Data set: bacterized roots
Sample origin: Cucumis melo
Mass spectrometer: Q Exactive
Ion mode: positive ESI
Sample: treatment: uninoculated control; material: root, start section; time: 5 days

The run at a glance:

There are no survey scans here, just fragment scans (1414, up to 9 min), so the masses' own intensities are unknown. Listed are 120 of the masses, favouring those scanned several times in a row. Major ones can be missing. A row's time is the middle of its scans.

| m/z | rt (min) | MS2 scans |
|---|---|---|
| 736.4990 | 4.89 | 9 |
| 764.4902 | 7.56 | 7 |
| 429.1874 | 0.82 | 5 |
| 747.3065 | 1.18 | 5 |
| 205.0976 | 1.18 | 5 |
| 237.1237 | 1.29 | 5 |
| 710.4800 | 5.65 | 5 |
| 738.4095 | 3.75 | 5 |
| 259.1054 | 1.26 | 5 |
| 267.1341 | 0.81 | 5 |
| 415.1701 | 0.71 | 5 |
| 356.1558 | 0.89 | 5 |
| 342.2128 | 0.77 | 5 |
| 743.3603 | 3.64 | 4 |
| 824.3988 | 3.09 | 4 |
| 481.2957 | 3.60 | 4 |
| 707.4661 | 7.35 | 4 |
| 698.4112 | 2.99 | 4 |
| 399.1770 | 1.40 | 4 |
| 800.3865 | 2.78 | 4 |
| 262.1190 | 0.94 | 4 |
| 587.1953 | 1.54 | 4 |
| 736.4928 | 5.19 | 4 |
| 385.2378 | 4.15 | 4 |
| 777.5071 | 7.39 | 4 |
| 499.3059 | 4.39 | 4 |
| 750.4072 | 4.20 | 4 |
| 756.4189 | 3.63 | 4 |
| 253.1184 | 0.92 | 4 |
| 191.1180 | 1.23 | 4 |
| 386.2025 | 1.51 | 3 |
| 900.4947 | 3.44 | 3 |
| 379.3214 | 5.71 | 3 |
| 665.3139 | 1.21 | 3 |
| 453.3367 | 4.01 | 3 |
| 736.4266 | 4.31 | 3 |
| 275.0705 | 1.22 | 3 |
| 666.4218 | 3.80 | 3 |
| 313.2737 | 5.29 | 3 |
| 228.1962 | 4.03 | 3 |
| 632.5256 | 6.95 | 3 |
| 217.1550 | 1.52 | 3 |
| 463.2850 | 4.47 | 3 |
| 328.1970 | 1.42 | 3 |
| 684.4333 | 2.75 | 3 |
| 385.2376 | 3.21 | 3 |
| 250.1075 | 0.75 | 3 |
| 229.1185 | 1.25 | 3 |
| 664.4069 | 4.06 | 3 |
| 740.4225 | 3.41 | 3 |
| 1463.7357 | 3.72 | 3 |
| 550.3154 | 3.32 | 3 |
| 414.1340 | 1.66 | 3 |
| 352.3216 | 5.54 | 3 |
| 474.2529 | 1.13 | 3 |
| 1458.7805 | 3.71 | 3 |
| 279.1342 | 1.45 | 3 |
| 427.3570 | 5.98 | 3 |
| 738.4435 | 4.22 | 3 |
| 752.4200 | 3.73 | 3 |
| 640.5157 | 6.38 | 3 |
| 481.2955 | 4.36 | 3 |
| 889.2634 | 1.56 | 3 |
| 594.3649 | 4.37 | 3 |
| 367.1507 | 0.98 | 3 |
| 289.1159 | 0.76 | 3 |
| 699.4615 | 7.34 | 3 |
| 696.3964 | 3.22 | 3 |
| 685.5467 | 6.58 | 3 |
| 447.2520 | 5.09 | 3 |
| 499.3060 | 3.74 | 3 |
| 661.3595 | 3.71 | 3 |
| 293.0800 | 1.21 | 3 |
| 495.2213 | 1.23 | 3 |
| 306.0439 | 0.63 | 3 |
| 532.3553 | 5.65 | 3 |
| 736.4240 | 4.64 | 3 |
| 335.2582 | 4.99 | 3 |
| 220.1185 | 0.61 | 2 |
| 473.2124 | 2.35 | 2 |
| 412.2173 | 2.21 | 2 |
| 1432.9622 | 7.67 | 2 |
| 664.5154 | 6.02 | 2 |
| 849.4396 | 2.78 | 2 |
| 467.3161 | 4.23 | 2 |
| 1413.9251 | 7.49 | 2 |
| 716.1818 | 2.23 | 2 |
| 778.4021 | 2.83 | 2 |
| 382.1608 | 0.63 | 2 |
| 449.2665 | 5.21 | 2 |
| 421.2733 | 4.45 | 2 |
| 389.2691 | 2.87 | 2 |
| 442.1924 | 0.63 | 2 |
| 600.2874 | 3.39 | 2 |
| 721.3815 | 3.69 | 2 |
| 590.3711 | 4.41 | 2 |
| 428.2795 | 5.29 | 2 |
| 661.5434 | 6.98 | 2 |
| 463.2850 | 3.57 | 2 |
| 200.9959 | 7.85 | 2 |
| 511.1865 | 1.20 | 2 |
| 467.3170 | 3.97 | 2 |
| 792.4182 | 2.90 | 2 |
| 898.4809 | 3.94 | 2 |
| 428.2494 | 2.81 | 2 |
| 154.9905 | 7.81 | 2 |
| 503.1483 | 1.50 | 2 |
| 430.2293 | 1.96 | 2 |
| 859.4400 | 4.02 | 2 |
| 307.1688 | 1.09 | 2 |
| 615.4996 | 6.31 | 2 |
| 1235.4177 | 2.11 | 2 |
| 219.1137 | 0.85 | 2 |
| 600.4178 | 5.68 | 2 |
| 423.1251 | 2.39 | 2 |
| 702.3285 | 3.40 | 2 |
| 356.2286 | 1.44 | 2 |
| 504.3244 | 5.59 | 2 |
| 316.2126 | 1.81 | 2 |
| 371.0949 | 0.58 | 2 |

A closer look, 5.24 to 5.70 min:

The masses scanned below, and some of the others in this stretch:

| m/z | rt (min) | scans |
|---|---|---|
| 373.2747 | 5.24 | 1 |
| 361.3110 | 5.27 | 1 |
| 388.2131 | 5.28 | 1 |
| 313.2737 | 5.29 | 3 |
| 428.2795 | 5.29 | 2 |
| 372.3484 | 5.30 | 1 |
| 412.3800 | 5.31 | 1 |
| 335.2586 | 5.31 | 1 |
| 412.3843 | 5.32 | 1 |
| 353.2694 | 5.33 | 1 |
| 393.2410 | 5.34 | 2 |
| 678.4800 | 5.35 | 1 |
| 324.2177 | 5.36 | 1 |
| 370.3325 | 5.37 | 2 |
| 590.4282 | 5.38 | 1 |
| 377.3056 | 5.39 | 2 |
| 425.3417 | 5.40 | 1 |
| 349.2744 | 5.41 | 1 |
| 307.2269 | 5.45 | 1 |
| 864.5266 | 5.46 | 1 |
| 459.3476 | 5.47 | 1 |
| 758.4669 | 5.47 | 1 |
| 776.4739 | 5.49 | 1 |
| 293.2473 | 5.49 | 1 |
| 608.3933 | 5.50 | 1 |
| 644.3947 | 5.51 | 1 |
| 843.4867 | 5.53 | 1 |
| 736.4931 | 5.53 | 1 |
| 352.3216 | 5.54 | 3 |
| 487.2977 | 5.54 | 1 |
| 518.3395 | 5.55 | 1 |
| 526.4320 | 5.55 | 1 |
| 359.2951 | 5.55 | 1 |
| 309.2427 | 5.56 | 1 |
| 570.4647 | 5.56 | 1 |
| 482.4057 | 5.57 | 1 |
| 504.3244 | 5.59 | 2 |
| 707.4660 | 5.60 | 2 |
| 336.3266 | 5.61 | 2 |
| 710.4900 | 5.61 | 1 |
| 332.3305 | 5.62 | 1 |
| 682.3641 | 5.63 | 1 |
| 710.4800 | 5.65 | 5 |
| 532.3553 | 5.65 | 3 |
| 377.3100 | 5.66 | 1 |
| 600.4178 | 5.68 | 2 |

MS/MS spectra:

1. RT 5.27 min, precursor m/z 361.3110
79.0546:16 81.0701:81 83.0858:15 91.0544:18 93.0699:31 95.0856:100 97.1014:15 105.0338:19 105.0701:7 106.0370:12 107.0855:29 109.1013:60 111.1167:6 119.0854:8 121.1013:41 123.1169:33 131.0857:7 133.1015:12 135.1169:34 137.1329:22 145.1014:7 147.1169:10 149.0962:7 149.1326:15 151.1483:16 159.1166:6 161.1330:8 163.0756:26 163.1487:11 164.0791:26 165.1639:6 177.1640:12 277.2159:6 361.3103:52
Tentatively the lipid FA 24:3;O (C24H42O3, [M+H-H2O]+). Estimated probability 0.58.
Fragment ions:
- m/z 79.0546 C6H7+
- m/z 81.0701 C6H9+
- m/z 83.0858 C6H11+
- m/z 91.0544 C7H7+
- m/z 93.0699 C7H9+
- m/z 95.0856 C7H11+
- m/z 97.1014 C7H13+
- m/z 105.0338 C7H5O+
- m/z 105.0701 C8H9+
- m/z 107.0855 C8H11+
- m/z 109.1013 C8H13+
- m/z 111.1167 C8H15+
- m/z 119.0854 C9H11+
- m/z 123.1169 C9H15+
- m/z 131.0857 C10H11+
- m/z 133.1015 C10H13+
- m/z 135.1169 C10H15+
- m/z 137.1329 C10H17+
- m/z 145.1014 C11H13+
- m/z 147.1169 C11H15+
- m/z 149.0962 C10H13O+
- m/z 149.1326 C11H17+
- m/z 151.1483 C11H19+
- m/z 159.1166 C12H15+
- m/z 161.1330 C12H17+
- m/z 163.0756 C10H11O2+
- m/z 163.1487 C12H19+
- m/z 165.1639 C12H21+
- m/z 177.1640 C13H21+
- m/z 277.2159 C18H29O2+ (loss of C6H12)
- m/z 361.3103 C24H41O2+ precursor

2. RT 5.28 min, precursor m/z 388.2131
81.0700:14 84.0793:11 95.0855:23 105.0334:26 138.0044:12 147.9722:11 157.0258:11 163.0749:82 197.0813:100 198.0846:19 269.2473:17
Low-mass fragments fit 95.0855 C7H11+, 81.0700 C6H9+.

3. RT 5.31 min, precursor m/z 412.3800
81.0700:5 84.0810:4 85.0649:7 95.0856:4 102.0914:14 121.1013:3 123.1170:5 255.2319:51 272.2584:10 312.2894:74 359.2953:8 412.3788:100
Ion C25H50NO3+, likely [M+H]+ of C25H49NO3; structure open. Estimated probability 0.89. Likely class: Fatty Acyls.
Fragment ions:
- m/z 81.0700 C6H9+
- m/z 84.0810 C5H10N+
- m/z 85.0649 C5H9O+
- m/z 95.0856 C7H11+
- m/z 102.0914 C5H12NO+
- m/z 123.1170 C9H15+
- m/z 255.2319 C16H31O2+
- m/z 272.2584 C16H34NO2+
- m/z 312.2894 C19H38NO2+
- m/z 412.3788 C25H50NO3+ precursor
Chance of each structure for C25H49NO3 [M+H]+:
- CCCCCCCCCCCCCC(=O)OCCN1C(C)(C)CC(O)CC1(C)C (in silico) (0.18)
- something else (0.82)

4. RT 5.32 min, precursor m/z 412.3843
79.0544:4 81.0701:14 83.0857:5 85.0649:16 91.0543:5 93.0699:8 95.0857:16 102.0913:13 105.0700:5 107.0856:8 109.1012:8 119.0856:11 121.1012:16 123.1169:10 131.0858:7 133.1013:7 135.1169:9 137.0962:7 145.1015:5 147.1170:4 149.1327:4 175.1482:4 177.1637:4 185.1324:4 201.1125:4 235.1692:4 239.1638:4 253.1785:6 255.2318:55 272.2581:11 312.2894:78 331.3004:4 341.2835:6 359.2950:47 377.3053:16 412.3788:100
Low-mass fragments fit 149.1327 C11H17+, 147.1170 C11H15+, 145.1015 C11H13+, 137.0962 C9H13O+, 135.1169 C10H15+, 133.1013 C10H13+, 131.0858 C10H11+, 123.1169 C9H15+, 119.0856 C9H11+, 109.1012 C8H13+, 107.0856 C8H11+, 105.0700 C8H9+, 102.0913 C5H12NO+, 95.0857 C7H11+, 93.0699 C7H9+, 91.0543 C7H7+, 85.0649 C5H9O+, 83.0857 C6H11+, 81.0701 C6H9+, 79.0544 C6H7+.

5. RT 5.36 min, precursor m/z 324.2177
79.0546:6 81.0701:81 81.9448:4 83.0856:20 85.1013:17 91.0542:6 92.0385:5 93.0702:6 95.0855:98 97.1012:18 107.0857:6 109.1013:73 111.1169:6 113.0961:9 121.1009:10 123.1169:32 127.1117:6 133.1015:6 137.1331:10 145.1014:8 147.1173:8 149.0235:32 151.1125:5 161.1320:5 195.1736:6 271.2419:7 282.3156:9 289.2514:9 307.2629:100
Ion C18H30NO4+, likely [M+NH4]+ of C18H26O4; structure open. Estimated probability 0.93.
Fragment ions:
- m/z 79.0546 C6H7+
- m/z 81.0701 C6H9+
- m/z 83.0856 C6H11+
- m/z 85.1013 C6H13+
- m/z 91.0542 C7H7+
- m/z 93.0702 C7H9+
- m/z 95.0855 C7H11+
- m/z 97.1012 C7H13+
- m/z 107.0857 C8H11+
- m/z 109.1013 C8H13+
- m/z 111.1169 C8H15+
- m/z 113.0961 C7H13O+
- m/z 123.1169 C9H15+
- m/z 127.1117 C8H15O+
- m/z 133.1015 C10H13+
- m/z 137.1331 C10H17+
- m/z 145.1014 C11H13+
- m/z 147.1173 C11H15+
- m/z 149.0235 C8H5O3+
- m/z 151.1125 C10H15O+
- m/z 161.1320 C12H17+
- m/z 195.1736 C13H23O+

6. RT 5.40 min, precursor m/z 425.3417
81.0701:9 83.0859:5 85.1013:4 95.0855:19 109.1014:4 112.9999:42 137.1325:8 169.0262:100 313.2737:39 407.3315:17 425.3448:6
Ion formula probably C29H45O2+. Some main peaks are unassigned, so the spectrum may be mixed.

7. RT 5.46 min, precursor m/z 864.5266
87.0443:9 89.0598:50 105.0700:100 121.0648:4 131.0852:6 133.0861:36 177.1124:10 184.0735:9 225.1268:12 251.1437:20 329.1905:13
Low-mass fragments fit 133.0861 C6H13O3+, 131.0852 C10H11+, 105.0700 C8H9+, 89.0598 C4H9O2+, 87.0443 C4H7O2+.

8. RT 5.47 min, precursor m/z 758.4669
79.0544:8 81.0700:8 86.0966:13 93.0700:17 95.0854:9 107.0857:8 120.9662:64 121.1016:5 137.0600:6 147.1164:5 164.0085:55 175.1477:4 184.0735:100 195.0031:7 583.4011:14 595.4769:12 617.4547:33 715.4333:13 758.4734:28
Low-mass fragments fit 107.0857 C8H11+, 95.0854 C7H11+, 93.0700 C7H9+, 86.0966 C5H12N+, 81.0700 C6H9+, 79.0544 C6H7+.

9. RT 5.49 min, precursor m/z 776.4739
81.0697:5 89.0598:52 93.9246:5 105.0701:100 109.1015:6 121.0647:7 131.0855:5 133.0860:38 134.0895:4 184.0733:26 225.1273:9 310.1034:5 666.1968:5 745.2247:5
Low-mass fragments fit 133.0860 C6H13O3+, 121.0647 C8H9O+, 109.1015 C8H13+, 105.0701 C8H9+, 89.0598 C4H9O2+, 81.0697 C6H9+.

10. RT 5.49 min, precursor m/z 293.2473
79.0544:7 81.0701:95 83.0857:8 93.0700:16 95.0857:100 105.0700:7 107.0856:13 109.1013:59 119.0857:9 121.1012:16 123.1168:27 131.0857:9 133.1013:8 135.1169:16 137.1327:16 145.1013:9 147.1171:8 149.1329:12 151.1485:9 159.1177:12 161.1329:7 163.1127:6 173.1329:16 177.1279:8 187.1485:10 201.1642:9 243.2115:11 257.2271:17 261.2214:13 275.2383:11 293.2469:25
Tentatively the lipid FA 18:3 methyl ester (C19H32O2, [M+H]+). Estimated probability 0.53.
Fragment ions:
- m/z 79.0544 C6H7+
- m/z 81.0701 C6H9+
- m/z 83.0857 C6H11+
- m/z 93.0700 C7H9+
- m/z 95.0857 C7H11+
- m/z 105.0700 C8H9+
- m/z 107.0856 C8H11+
- m/z 109.1013 C8H13+
- m/z 119.0857 C9H11+
- m/z 123.1168 C9H15+
- m/z 131.0857 C10H11+
- m/z 133.1013 C10H13+
- m/z 135.1169 C10H15+
- m/z 137.1327 C10H17+
- m/z 145.1013 C11H13+
- m/z 147.1171 C11H15+
- m/z 149.1329 C11H17+
- m/z 151.1485 C11H19+
- m/z 159.1177 C12H15+
- m/z 161.1329 C12H17+
- m/z 163.1127 C11H15O+
- m/z 177.1279 C12H17O+
- m/z 243.2115 C18H27+
- m/z 257.2271 C19H29+ (loss of 2 H2O)
- m/z 261.2214 C18H29O+ (loss of CH4O)
- m/z 275.2383 C19H31O+ (loss of H2O)
- m/z 293.2469 C19H33O2+ precursor

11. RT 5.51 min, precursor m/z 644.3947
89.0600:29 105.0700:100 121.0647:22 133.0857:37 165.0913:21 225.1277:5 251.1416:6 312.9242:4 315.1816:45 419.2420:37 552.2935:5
Low-mass fragments fit 121.0647 C8H9O+, 105.0700 C8H9+, 89.0600 C4H9O2+.

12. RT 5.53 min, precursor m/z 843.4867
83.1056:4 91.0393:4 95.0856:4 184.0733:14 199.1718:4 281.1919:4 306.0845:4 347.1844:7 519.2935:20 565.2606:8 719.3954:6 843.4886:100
Low-mass fragments fit 95.0856 C7H11+, 91.0393 C3H7O3+.

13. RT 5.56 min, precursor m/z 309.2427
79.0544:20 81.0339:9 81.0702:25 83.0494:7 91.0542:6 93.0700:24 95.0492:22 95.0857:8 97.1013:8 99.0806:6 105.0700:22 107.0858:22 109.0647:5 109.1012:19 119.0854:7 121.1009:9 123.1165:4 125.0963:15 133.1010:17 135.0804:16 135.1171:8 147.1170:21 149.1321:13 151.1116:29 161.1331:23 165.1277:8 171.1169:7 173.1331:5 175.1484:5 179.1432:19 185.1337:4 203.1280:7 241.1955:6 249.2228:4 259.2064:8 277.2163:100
Likely the lipid FA 18:3;O methyl ester (C19H32O3, [M+H]+). Estimated probability 0.75.
Fragment ions:
- m/z 79.0544 C6H7+
- m/z 81.0339 C5H5O+
- m/z 81.0702 C6H9+
- m/z 83.0494 C5H7O+
- m/z 91.0542 C7H7+
- m/z 93.0700 C7H9+
- m/z 95.0492 C6H7O+
- m/z 95.0857 C7H11+
- m/z 97.1013 C7H13+
- m/z 99.0806 C6H11O+
- m/z 105.0700 C8H9+
- m/z 107.0858 C8H11+
- m/z 109.0647 C7H9O+
- m/z 109.1012 C8H13+
- m/z 119.0854 C9H11+
- m/z 123.1165 C9H15+
- m/z 125.0963 C8H13O+
- m/z 133.1010 C10H13+
- m/z 135.0804 C9H11O+
- m/z 135.1171 C10H15+
- m/z 147.1170 C11H15+
- m/z 149.1321 C11H17+
- m/z 151.1116 C10H15O+
- m/z 161.1331 C12H17+
- m/z 165.1277 C11H17O+
- m/z 175.1484 C13H19+
- m/z 179.1432 C12H19O+
- m/z 241.1955 C18H25+
- m/z 259.2064 C18H27O+
- m/z 277.2163 C18H29O2+ (loss of CH4O)

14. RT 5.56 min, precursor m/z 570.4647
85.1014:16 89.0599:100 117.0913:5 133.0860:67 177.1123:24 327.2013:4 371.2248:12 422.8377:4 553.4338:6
Low-mass fragments fit 133.0860 C6H13O3+, 117.0913 C6H13O2+, 89.0599 C4H9O2+, 85.1014 C6H13+.

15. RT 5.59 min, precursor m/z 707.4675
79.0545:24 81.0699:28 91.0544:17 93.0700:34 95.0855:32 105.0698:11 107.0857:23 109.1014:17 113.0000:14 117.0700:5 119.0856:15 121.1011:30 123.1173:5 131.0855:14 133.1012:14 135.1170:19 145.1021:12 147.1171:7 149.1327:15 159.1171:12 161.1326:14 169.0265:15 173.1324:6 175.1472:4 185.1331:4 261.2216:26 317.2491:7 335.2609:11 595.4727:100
Ion C40H68O8P+, likely [M+H]+ of C40H67O8P; structure open. Estimated probability 0.86.
Fragment ions:
- m/z 79.0545 C6H7+
- m/z 81.0699 C6H9+
- m/z 91.0544 C7H7+
- m/z 93.0700 C7H9+
- m/z 95.0855 C7H11+
- m/z 105.0698 C8H9+
- m/z 107.0857 C8H11+
- m/z 109.1014 C8H13+
- m/z 113.0000 CH6O4P+
- m/z 117.0700 C9H9+
- m/z 119.0856 C9H11+
- m/z 123.1173 C9H15+
- m/z 131.0855 C10H11+
- m/z 133.1012 C10H13+
- m/z 135.1170 C10H15+
- m/z 145.1021 C11H13+
- m/z 147.1171 C11H15+
- m/z 149.1327 C11H17+
- m/z 159.1171 C12H15+
- m/z 161.1326 C12H17+
- m/z 169.0265 C4H10O5P+
- m/z 173.1324 C13H17+
- m/z 185.1331 C14H17+
- m/z 261.2216 C18H29O+
- m/z 317.2491 C21H33O2+
- m/z 595.4727 C39H63O4+

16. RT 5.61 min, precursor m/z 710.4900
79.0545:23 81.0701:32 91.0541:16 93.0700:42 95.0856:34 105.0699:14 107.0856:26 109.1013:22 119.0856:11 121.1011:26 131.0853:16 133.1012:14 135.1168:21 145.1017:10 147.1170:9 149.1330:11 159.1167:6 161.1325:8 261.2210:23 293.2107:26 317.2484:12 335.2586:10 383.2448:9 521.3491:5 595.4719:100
Candidate ion formulas, none certain: C45H64N3O4+, score 0.11. Low-mass fragments fit 161.1325 C12H17+, 159.1167 C12H15+, 149.1330 C11H17+, 147.1170 C11H15+, 145.1017 C11H13+, 135.1168 C10H15+, 133.1012 C10H13+, 131.0853 C10H11+, 119.0856 C9H11+, 109.1013 C8H13+, 107.0856 C8H11+, 105.0699 C8H9+, 95.0856 C7H11+, 93.0700 C7H9+, 91.0541 C7H7+, 81.0701 C6H9+, 79.0545 C6H7+.

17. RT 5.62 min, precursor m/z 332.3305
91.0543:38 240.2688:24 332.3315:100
Tentatively Benzyl-dimethyl-tetradecylammonium, CCCCCCCCCCCCCC[N+](C)(C)Cc1ccccc1 or a related isomer (C23H42N, [M]+). Estimated probability 0.63. Likely class: Benzene and substituted derivatives.
Fragment ions:
- m/z 91.0543 C7H7+
- m/z 240.2688 C16H34N+ (loss of C7H8)
- m/z 332.3315 C23H42N+ precursor

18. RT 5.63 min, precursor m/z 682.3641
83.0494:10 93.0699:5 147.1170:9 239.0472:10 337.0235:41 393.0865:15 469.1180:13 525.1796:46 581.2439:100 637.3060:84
Candidate ion formulas, none certain: C35H58NO8P2+, score 0.24. Mass differences fit C2H7N to 637.3060. Low-mass fragments fit 147.1170 C11H15+, 83.0494 C5H7O+.

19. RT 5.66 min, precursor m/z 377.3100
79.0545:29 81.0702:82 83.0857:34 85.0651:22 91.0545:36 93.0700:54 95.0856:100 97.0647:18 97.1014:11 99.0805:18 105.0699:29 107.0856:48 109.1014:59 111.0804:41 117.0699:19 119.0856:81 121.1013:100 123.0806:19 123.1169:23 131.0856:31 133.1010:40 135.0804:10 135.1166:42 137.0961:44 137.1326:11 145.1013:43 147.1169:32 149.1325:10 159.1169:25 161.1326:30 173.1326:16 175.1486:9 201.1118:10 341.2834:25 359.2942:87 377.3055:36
Low-mass fragments fit 173.1326 C13H17+, 161.1326 C12H17+, 159.1169 C12H15+, 149.1325 C11H17+, 147.1169 C11H15+, 145.1013 C11H13+, 137.1326 C10H17+, 137.0961 C9H13O+, 135.1166 C10H15+, 135.0804 C9H11O+, 133.1010 C10H13+, 131.0856 C10H11+, 123.1169 C9H15+, 123.0806 C8H11O+, 119.0856 C9H11+, 117.0699 C9H9+, 111.0804 C7H11O+, 109.1014 C8H13+, 107.0856 C8H11+, 105.0699 C8H9+, 99.0805 C6H11O+, 97.1014 C7H13+, 97.0647 C6H9O+, 95.0856 C7H11+, 93.0700 C7H9+, 91.0545 C7H7+, 85.0651 C5H9O+, 83.0857 C6H11+, 81.0702 C6H9+, 79.0545 C6H7+.

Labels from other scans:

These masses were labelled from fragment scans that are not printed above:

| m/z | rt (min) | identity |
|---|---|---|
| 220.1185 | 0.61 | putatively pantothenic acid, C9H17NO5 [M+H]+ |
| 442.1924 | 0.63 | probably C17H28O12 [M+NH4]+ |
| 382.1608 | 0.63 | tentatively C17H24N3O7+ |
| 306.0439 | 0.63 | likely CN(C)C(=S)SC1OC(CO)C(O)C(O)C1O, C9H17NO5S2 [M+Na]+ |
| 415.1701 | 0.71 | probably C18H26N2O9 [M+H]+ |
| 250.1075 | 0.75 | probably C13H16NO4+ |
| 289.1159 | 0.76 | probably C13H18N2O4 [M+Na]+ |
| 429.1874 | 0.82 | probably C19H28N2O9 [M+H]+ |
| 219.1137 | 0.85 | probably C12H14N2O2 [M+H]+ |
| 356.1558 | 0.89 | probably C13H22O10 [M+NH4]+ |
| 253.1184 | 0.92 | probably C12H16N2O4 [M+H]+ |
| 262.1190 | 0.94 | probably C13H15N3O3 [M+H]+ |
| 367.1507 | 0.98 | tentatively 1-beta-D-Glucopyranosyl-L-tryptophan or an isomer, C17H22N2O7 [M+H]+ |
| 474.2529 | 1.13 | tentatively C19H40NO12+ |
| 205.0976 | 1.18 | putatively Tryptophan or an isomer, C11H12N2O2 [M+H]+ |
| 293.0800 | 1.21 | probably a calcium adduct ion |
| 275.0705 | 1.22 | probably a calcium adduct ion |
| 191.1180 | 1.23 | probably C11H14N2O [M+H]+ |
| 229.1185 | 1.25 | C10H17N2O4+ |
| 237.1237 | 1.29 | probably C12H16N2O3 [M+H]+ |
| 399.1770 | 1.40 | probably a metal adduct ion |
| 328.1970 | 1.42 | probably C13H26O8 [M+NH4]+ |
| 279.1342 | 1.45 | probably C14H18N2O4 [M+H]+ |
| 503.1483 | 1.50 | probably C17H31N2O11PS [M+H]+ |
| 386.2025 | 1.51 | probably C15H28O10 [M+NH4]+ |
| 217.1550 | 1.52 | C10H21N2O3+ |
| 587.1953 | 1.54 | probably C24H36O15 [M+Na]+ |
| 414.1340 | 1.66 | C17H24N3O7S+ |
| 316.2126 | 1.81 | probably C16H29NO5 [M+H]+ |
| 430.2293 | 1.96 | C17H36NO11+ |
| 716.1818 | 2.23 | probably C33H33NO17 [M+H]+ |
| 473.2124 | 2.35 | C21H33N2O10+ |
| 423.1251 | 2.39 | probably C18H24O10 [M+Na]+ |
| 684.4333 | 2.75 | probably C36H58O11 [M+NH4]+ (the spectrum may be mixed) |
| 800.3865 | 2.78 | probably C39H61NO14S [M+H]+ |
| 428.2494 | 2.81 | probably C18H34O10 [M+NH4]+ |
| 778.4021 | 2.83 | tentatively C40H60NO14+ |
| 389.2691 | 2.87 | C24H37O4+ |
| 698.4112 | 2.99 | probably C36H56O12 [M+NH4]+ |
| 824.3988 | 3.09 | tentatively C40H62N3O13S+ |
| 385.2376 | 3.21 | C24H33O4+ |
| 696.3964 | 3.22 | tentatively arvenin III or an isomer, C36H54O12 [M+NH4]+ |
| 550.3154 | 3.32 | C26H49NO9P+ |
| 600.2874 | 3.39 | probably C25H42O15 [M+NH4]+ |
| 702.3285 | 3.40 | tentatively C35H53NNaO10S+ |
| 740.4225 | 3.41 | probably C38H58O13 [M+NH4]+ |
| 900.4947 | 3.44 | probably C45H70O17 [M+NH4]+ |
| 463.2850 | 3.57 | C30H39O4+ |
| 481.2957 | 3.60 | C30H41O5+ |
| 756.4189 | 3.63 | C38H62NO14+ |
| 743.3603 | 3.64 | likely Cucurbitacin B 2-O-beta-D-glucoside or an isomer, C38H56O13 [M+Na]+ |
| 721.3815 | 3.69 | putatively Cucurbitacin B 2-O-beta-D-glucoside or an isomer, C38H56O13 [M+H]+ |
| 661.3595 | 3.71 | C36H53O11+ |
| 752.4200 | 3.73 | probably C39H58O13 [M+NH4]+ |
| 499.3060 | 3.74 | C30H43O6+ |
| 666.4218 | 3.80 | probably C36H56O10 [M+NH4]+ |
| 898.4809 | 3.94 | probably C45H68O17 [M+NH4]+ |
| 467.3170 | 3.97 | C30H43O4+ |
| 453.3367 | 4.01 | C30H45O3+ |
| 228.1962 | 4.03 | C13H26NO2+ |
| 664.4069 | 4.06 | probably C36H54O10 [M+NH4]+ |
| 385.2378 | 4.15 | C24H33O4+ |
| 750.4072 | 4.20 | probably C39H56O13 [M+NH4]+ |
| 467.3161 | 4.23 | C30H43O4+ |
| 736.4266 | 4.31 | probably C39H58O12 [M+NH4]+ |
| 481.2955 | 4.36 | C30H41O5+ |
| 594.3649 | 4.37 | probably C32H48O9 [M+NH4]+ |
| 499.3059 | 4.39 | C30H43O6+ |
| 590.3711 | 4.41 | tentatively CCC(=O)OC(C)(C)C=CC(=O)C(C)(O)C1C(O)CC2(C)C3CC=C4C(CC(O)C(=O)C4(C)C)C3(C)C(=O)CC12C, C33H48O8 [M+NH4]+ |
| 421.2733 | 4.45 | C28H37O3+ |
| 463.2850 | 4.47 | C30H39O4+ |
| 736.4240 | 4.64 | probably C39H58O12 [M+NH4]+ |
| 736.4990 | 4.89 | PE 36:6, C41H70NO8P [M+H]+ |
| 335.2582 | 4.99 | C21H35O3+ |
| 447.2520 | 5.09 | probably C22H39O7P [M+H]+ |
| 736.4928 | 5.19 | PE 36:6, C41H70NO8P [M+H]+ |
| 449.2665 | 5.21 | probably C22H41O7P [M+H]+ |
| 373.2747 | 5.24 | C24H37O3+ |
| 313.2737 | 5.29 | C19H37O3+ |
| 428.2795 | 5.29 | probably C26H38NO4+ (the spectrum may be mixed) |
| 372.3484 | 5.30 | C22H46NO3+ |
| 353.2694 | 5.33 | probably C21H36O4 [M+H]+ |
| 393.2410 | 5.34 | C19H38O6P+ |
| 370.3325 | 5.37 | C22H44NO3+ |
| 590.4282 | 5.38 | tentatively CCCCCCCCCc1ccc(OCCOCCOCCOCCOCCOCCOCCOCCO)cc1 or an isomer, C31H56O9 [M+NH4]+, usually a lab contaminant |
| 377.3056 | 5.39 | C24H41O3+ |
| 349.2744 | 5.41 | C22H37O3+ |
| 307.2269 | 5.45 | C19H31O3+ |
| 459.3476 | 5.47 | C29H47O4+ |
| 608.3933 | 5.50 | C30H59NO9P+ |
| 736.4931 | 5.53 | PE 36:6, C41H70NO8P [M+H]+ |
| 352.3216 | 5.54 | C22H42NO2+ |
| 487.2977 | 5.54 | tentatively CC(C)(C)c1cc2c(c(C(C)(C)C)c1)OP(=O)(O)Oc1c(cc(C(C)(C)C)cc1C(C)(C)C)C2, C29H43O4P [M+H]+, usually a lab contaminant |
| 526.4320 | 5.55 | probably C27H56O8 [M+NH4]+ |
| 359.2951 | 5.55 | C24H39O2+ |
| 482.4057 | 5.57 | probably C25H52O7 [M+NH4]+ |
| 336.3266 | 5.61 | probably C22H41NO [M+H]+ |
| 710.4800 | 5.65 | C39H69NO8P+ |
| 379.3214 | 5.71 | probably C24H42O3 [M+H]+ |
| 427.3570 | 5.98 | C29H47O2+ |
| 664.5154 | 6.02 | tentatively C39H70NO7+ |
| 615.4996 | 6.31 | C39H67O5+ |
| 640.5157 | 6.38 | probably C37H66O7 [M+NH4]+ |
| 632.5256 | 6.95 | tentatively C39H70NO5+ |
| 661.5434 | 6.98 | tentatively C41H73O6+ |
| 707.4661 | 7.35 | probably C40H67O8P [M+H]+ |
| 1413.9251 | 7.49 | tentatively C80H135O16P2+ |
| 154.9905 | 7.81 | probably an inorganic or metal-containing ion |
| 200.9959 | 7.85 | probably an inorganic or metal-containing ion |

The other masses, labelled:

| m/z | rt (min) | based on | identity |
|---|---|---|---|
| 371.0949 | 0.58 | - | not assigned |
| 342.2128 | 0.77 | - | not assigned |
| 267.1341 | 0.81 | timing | probably [M+H]+ of the molecule that gives 289.1159 (C13H18N2O4) |
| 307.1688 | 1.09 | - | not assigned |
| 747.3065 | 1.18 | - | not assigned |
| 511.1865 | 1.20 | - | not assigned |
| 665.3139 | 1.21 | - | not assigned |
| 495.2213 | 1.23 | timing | probably [2M+Na]+ of the molecule that gives 237.1237 (C12H16N2O3) |
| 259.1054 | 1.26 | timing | probably [M+Na]+ of the molecule that gives 237.1237 (C12H16N2O3) |
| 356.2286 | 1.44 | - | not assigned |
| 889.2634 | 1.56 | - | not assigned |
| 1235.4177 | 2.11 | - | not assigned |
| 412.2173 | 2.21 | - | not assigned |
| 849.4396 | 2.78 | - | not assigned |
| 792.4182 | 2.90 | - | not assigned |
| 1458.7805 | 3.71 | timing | probably [2M+NH4]+ of the molecule that gives 721.3815 (putatively Cucurbitacin B 2-O-beta-D-glucoside or an isomer) |
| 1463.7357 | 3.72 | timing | probably [2M+Na]+ of the molecule that gives 721.3815 (putatively Cucurbitacin B 2-O-beta-D-glucoside or an isomer) |
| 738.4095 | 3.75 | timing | probably [M+NH4]+ of the molecule that gives 721.3815 (putatively Cucurbitacin B 2-O-beta-D-glucoside or an isomer) |
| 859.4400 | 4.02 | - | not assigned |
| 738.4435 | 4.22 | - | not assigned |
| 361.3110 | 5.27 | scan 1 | tentatively FA 24:3;O, C24H42O3 [M+H-H2O]+ |
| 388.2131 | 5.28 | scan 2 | not assigned |
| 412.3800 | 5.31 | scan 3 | probably C25H49NO3 [M+H]+ |
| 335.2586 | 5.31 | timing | probably [M+H-H2O]+ of the molecule that gives 353.2694 (C21H36O4) |
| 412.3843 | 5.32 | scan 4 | not assigned |
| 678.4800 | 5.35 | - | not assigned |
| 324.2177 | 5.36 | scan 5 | probably C18H26O4 [M+NH4]+ |
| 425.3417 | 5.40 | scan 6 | tentatively C29H45O2+ (the spectrum may be mixed) |
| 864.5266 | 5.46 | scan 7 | not assigned |
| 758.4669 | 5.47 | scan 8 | not assigned |
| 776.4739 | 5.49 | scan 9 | not assigned |
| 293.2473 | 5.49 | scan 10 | tentatively FA 18:3 methyl ester, C19H32O2 [M+H]+ |
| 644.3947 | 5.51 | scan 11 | not assigned |
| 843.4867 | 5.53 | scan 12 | not assigned |
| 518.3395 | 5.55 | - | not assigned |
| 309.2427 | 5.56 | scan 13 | likely FA 18:3;O methyl ester, C19H32O3 [M+H]+ |
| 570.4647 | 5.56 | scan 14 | not assigned |
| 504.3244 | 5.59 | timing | probably [M+NH4]+ of the molecule that gives 487.2977 (C29H43O4P), usually a lab contaminant |
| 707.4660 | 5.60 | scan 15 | probably C40H67O8P [M+H]+ |
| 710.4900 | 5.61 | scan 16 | not assigned |
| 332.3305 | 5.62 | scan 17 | tentatively Benzyl-dimethyl-tetradecylammonium or an isomer, C23H42N [M]+, usually a lab contaminant |
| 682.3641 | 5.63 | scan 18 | not assigned |
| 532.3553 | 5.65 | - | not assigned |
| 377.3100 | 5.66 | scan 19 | not assigned |
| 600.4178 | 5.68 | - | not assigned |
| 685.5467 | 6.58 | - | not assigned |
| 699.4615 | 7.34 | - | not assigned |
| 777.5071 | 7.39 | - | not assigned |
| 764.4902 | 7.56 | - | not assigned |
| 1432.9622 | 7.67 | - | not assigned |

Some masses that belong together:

- At 0.76 min, 2 masses probably come from one molecule, C13H18N2O4: 289.1159 [M+Na]+ and 267.1341 [M+H]+.
- At 1.29 min, 3 masses probably come from one molecule, C12H16N2O3: 237.1237 [M+H]+, 259.1054 [M+Na]+ and 495.2213 [2M+Na]+.
- At 3.69 min, 4 masses probably come from one molecule, putatively Cucurbitacin B 2-O-beta-D-glucoside or an isomer (C38H56O13): 721.3815 [M+H]+, 738.4095 [M+NH4]+, 1463.7357 [2M+Na]+ and 1458.7805 [2M+NH4]+.
- At 5.33 min, 2 masses probably come from one molecule, C21H36O4: 353.2694 [M+H]+ and 335.2586 [M+H-H2O]+.
- At 5.54 min, 2 masses probably come from one molecule, tentatively CC(C)(C)c1cc2c(c(C(C)(C)C)c1)OP(=O)(O)Oc1c(cc(C(C)(C)C)cc1C(C)(C)C)C2 (C29H43O4P), usually a lab contaminant: 487.2977 [M+H]+ and 504.3244 [M+NH4]+.